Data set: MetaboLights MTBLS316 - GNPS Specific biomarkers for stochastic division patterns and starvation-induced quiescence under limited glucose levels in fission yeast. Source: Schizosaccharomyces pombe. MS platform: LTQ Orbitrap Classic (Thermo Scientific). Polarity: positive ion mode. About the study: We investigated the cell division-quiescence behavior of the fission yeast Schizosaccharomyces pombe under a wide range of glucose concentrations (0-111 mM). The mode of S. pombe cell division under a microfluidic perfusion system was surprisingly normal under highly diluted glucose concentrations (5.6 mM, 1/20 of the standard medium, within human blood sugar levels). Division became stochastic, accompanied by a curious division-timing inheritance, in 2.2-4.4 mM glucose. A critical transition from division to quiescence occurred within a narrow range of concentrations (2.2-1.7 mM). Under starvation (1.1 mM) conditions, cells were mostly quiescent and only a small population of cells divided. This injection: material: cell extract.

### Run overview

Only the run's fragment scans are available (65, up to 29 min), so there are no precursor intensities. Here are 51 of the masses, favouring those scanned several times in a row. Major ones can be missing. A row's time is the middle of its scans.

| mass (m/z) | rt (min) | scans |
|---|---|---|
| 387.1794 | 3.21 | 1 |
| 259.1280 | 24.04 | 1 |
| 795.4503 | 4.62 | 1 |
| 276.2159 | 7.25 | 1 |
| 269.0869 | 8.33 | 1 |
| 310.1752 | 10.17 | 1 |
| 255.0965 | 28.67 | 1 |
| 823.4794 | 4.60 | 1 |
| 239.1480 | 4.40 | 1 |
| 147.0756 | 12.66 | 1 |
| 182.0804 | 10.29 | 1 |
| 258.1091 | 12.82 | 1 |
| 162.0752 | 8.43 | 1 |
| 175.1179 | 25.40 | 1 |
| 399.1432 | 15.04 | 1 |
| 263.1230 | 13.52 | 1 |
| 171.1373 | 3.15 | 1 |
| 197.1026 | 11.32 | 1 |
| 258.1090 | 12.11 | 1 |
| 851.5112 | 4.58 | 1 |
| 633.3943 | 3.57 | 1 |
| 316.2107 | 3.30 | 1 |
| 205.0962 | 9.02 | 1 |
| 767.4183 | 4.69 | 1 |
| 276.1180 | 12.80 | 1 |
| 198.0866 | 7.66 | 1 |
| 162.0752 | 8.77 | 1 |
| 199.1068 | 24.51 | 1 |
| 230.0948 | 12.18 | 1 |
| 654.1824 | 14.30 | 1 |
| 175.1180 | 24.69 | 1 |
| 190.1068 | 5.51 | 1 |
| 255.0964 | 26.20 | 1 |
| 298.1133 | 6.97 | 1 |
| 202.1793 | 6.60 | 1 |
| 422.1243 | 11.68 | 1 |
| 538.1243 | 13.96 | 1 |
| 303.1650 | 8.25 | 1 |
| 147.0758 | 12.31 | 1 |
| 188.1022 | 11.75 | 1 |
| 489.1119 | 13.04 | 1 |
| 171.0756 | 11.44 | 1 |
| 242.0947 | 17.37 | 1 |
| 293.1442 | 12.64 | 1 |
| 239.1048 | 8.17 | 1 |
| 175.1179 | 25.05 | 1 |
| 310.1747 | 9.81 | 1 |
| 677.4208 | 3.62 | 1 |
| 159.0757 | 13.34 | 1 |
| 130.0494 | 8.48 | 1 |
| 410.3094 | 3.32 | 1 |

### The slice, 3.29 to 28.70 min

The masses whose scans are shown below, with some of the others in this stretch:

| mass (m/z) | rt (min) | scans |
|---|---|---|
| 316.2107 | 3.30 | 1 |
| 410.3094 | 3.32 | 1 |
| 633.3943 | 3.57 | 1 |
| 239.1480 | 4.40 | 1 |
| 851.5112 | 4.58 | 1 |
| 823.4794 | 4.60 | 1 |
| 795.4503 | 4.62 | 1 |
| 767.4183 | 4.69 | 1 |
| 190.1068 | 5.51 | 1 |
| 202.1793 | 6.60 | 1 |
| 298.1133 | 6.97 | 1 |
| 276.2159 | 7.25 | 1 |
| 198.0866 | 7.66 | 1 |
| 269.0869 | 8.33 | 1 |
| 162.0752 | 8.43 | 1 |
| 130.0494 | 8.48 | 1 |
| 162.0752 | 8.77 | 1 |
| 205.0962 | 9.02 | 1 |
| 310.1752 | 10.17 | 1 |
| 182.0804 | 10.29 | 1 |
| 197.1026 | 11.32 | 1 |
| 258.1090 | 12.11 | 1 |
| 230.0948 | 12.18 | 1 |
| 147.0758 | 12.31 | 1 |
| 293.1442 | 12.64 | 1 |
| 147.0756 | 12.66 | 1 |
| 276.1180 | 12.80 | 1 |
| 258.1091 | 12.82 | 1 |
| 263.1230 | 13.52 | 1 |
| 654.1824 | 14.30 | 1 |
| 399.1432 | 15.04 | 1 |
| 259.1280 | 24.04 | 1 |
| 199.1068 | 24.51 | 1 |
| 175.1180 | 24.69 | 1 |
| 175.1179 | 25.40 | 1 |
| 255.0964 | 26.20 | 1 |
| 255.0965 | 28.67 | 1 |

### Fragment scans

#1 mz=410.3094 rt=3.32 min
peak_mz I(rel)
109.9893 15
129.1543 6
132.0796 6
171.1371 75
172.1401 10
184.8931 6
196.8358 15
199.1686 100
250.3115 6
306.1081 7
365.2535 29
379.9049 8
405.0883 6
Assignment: Ranked ion formulas (unconfirmed): C20H44NO7+, score 0.66. Under C20H44NO7+: peaks explained: 365.2535 C18H37O7+, 199.1686 C12H23O2+, 171.1371 C10H19O2+.

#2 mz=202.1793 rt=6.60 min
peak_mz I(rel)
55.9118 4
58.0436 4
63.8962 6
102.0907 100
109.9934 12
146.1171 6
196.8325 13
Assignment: [M+H]+ of C11H23NO2, probably 4-Hydroxy-1-(2-hydroxyethyl)-2,2,6,6-tetramethylpiperidine, CC1(C)CC(O)CC(C)(C)N1CCO. Estimated probability 0.71.
Peaks:
- m/z 102.0907 C5H12NO+ (C6H12O lost)
- m/z 146.1171 C7H16NO2+ (C4H8 lost)
Structure candidates for C11H23NO2 [M+H]+, most likely first:
- 4-Hydroxy-1-(2-hydroxyethyl)-2,2,6,6-tetramethylpiperidine, CC1(C)CC(O)CC(C)(C)N1CCO (71%)
- none of these (29%)

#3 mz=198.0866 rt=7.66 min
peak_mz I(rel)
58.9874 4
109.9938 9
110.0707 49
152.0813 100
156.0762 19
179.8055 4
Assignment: [M+H]+ of C8H11N3O3, probably N-Acetylhistidine, CC(=O)NC(Cc1cnc[nH]1)C(=O)O. Estimated probability 0.90. Class: Carboxylic acids and derivatives.
Peaks:
- m/z 110.0707 C5H8N3+ histidine immonium
- m/z 152.0813 C7H10N3O+ (CH2O2 lost)
- m/z 156.0762 C6H10N3O2+ (C2H2O lost)
Structure candidates for C8H11N3O3 [M+H]+, most likely first:
- N-Acetylhistidine, CC(=O)NC(Cc1cnc[nH]1)C(=O)O (90%)
- none of these (10%)

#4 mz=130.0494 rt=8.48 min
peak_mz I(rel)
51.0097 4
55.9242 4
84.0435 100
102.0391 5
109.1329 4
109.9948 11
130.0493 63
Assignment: C5H8NO3+; most likely C5H7NO3 as [M+H]+. No structure assigned. Estimated probability 0.87.
Peaks:
- m/z 84.0435 C4H6NO+ (CH2O2 lost)
- m/z 130.0493 precursor
Structure candidates for C5H7NO3 [M+H]+, most likely first:
- (3-methyl-4-oxoazetidin-2-yl) formate, CC1C(=O)NC1OC=O (10%)
- Pyroglutamic acid, O=C1CCC(C(=O)O)N1 (5%)
- 4-Oxoproline, O=C1CNC(C(=O)O)C1 (3%)
- none of these (82%)

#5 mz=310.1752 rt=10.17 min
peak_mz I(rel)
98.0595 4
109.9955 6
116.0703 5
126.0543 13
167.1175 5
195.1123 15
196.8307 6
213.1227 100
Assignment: [M+H]+ of C15H23N3O4; a weak lead is Pro-Pro-Pro, O=C(O)C1CCCN1C(=O)C1CCCN1C(=O)C1CCCN1 or something close to it. Estimated probability 0.62.
Peaks:
- m/z 98.0595 C5H8NO+
- m/z 116.0703 C5H10NO2+ (C10H14N2O2 lost)
- m/z 126.0543 C6H8NO2+ (C9H16N2O2 lost)
- m/z 167.1175 C9H15N2O+ (C6H9NO3 lost)
- m/z 195.1123 C10H15N2O2+ (C5H9NO2 lost)
- m/z 213.1227 C10H17N2O3+ (C5H7NO lost)

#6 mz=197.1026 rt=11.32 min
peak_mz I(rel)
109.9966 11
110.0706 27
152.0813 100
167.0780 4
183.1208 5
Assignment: C8H13N4O2+; most likely C8H12N4O2 as [M+H]+. No structure assigned. Estimated probability 0.81.
Peaks:
- m/z 110.0706 C5H8N3+ (C3H5NO2 lost)
- m/z 152.0813 C7H10N3O+ (CH3NO lost)

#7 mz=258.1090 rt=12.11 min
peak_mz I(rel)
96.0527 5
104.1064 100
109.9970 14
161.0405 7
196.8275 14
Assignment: Ion formula probably C8H21NO6P+. Estimated probability 0.87.
Peaks:
- m/z 104.1064 C5H14NO+ (C3H7O5P lost)

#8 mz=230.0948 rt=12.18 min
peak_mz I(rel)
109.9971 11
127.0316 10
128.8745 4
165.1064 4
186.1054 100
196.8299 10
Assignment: Ranked ion formulas (unconfirmed): C9H16N3O2S+, score 0.17. Neutral losses: CO2 to 186.1054.

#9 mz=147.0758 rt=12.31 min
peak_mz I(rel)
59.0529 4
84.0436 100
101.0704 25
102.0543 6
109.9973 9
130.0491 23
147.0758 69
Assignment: [M+H]+ of C5H10N2O3, probably Glutamine, NC(=O)CCC(N)C(=O)O. Estimated probability 0.89. Class: Carboxylic acids and derivatives.
Peaks:
- m/z 84.0436 C4H6NO+ (CH5NO2 lost)
- m/z 101.0704 C4H9N2O+ (CH2O2 lost)
- m/z 102.0543 C4H8NO2+ (CH3NO lost)
- m/z 130.0491 C5H8NO3+ (NH3 lost)
- m/z 147.0758 precursor
Structure candidates for C5H10N2O3 [M+H]+, most likely first:
- Glutamine, NC(=O)CCC(N)C(=O)O (89%)
- none of these (11%)

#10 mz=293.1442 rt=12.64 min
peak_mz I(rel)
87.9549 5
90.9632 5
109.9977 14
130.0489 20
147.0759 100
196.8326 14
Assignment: Ion formula probably C10H21N4O6+. Estimated probability 0.62.
Peaks:
- m/z 109.9977 C3N3O2+
- m/z 130.0489 C5H8NO3+ (C5H13N3O3 lost)
- m/z 147.0759 C5H11N2O3+ (C5H10N2O3 lost)

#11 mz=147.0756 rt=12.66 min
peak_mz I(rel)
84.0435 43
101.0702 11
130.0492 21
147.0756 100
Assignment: [M+H]+ of C5H10N2O3, probably Glutamine, NC(=O)CCC(N)C(=O)O. Estimated probability 0.89. Class: Carboxylic acids and derivatives.
Peaks:
- m/z 84.0435 C4H6NO+ (CH5NO2 lost)
- m/z 101.0702 C4H9N2O+ (CH2O2 lost)
- m/z 130.0492 C5H8NO3+ (NH3 lost)
- m/z 147.0756 precursor
Structure candidates for C5H10N2O3 [M+H]+, most likely first:
- Glutamine, NC(=O)CCC(N)C(=O)O (89%)
- none of these (11%)

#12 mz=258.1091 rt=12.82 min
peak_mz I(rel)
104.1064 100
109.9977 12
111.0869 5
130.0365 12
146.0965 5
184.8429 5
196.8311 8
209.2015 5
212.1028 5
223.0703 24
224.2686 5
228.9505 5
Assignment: Ion formula probably C8H21NO6P+. Estimated probability 0.84. Class: Glycerophospholipids. A better scan would help confirm this.
Peaks:
- m/z 104.1064 C5H14NO+ (C3H7O5P lost)
- m/z 212.1028 C7H19NO4P+ (CH2O2 lost)

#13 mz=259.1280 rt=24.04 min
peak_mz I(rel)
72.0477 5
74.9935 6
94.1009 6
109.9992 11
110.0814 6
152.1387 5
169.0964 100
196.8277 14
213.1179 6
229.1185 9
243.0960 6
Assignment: Ion formula probably C11H19N2O5+. Estimated probability 0.85.
Peaks:
- m/z 169.0964 C8H13N2O2+ (C3H6O3 lost)
- m/z 229.1185 C10H17N2O4+ (CH2O lost)
- m/z 243.0960 C10H15N2O5+ (CH4 lost)

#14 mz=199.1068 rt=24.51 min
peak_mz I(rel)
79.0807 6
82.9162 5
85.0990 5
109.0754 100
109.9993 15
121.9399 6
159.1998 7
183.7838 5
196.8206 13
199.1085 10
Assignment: C9H15N2O3+; most likely C9H14N2O3 as [M+H]+. No structure assigned. Estimated probability 0.89.
Peaks:
- m/z 109.0754 C6H9N2+ (C3H6O3 lost)
- m/z 199.1085 precursor

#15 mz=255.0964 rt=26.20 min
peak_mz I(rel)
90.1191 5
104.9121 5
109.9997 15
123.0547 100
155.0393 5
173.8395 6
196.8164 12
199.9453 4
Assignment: Ion formula C11H15N2O5+; adduct and structure open. A better scan would help confirm this. Estimated probability 0.97.
Peaks:
- m/z 123.0547 C6H7N2O+ (C5H8O4 lost)

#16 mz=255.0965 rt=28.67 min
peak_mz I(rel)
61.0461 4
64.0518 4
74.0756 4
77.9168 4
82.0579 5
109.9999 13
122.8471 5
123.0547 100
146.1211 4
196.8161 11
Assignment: Ion formula C11H15N2O5+; adduct and structure open. A better scan would help confirm this. Estimated probability 0.92.
Peaks:
- m/z 123.0547 C6H7N2O+ (C5H8O4 lost)

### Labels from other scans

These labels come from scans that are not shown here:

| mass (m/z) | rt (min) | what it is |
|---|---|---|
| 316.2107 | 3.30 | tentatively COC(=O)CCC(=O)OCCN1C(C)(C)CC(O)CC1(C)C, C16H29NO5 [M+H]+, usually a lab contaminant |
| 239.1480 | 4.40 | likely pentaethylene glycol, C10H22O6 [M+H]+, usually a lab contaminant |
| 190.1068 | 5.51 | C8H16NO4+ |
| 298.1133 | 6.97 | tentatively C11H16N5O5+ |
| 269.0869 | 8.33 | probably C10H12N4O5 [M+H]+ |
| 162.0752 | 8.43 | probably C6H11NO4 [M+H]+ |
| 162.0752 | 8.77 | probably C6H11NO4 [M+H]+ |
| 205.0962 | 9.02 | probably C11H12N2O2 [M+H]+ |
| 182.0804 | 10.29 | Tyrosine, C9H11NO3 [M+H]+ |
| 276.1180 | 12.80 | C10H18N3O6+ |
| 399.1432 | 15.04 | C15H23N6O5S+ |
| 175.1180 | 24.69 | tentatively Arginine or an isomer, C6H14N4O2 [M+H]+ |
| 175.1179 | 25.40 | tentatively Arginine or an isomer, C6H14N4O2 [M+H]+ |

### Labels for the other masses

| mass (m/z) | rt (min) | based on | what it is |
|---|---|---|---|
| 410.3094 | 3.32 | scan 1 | unknown |
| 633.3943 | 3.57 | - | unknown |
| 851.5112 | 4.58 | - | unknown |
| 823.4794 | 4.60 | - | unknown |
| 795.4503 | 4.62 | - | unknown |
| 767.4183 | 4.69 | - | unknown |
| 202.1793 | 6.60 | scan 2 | likely 4-Hydroxy-1-(2-hydroxyethyl)-2,2,6,6-tetramethylpiperidine, C11H23NO2 [M+H]+, usually a lab contaminant |
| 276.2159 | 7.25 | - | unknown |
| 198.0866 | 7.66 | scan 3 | likely N-Acetylhistidine, C8H11N3O3 [M+H]+ |
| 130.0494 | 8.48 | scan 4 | probably C5H7NO3 [M+H]+ |
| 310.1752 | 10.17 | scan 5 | tentatively Pro-Pro-Pro or an isomer, C15H23N3O4 [M+H]+ |
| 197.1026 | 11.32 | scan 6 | probably C8H12N4O2 [M+H]+ |
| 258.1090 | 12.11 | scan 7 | tentatively C8H21NO6P+ |
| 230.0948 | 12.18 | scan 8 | unknown |
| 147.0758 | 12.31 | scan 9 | likely Glutamine, C5H10N2O3 [M+H]+ |
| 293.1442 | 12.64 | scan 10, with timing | probably [2M+H]+ of the molecule that gives 147.0756 (likely Glutamine) |
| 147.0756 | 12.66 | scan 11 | likely Glutamine, C5H10N2O3 [M+H]+ |
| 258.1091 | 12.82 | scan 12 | tentatively C8H21NO6P+ |
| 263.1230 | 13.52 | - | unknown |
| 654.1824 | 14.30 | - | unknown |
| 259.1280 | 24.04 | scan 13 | tentatively C11H19N2O5+ |
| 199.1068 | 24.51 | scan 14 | probably C9H14N2O3 [M+H]+ |
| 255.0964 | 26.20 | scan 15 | probably C11H15N2O5+ |
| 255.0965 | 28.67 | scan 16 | probably C11H15N2O5+ |

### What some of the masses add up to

- At 12.66 min, 2 masses probably come from one molecule, likely Glutamine (C5H10N2O3): 147.0756 [M+H]+ and 293.1442 [2M+H]+.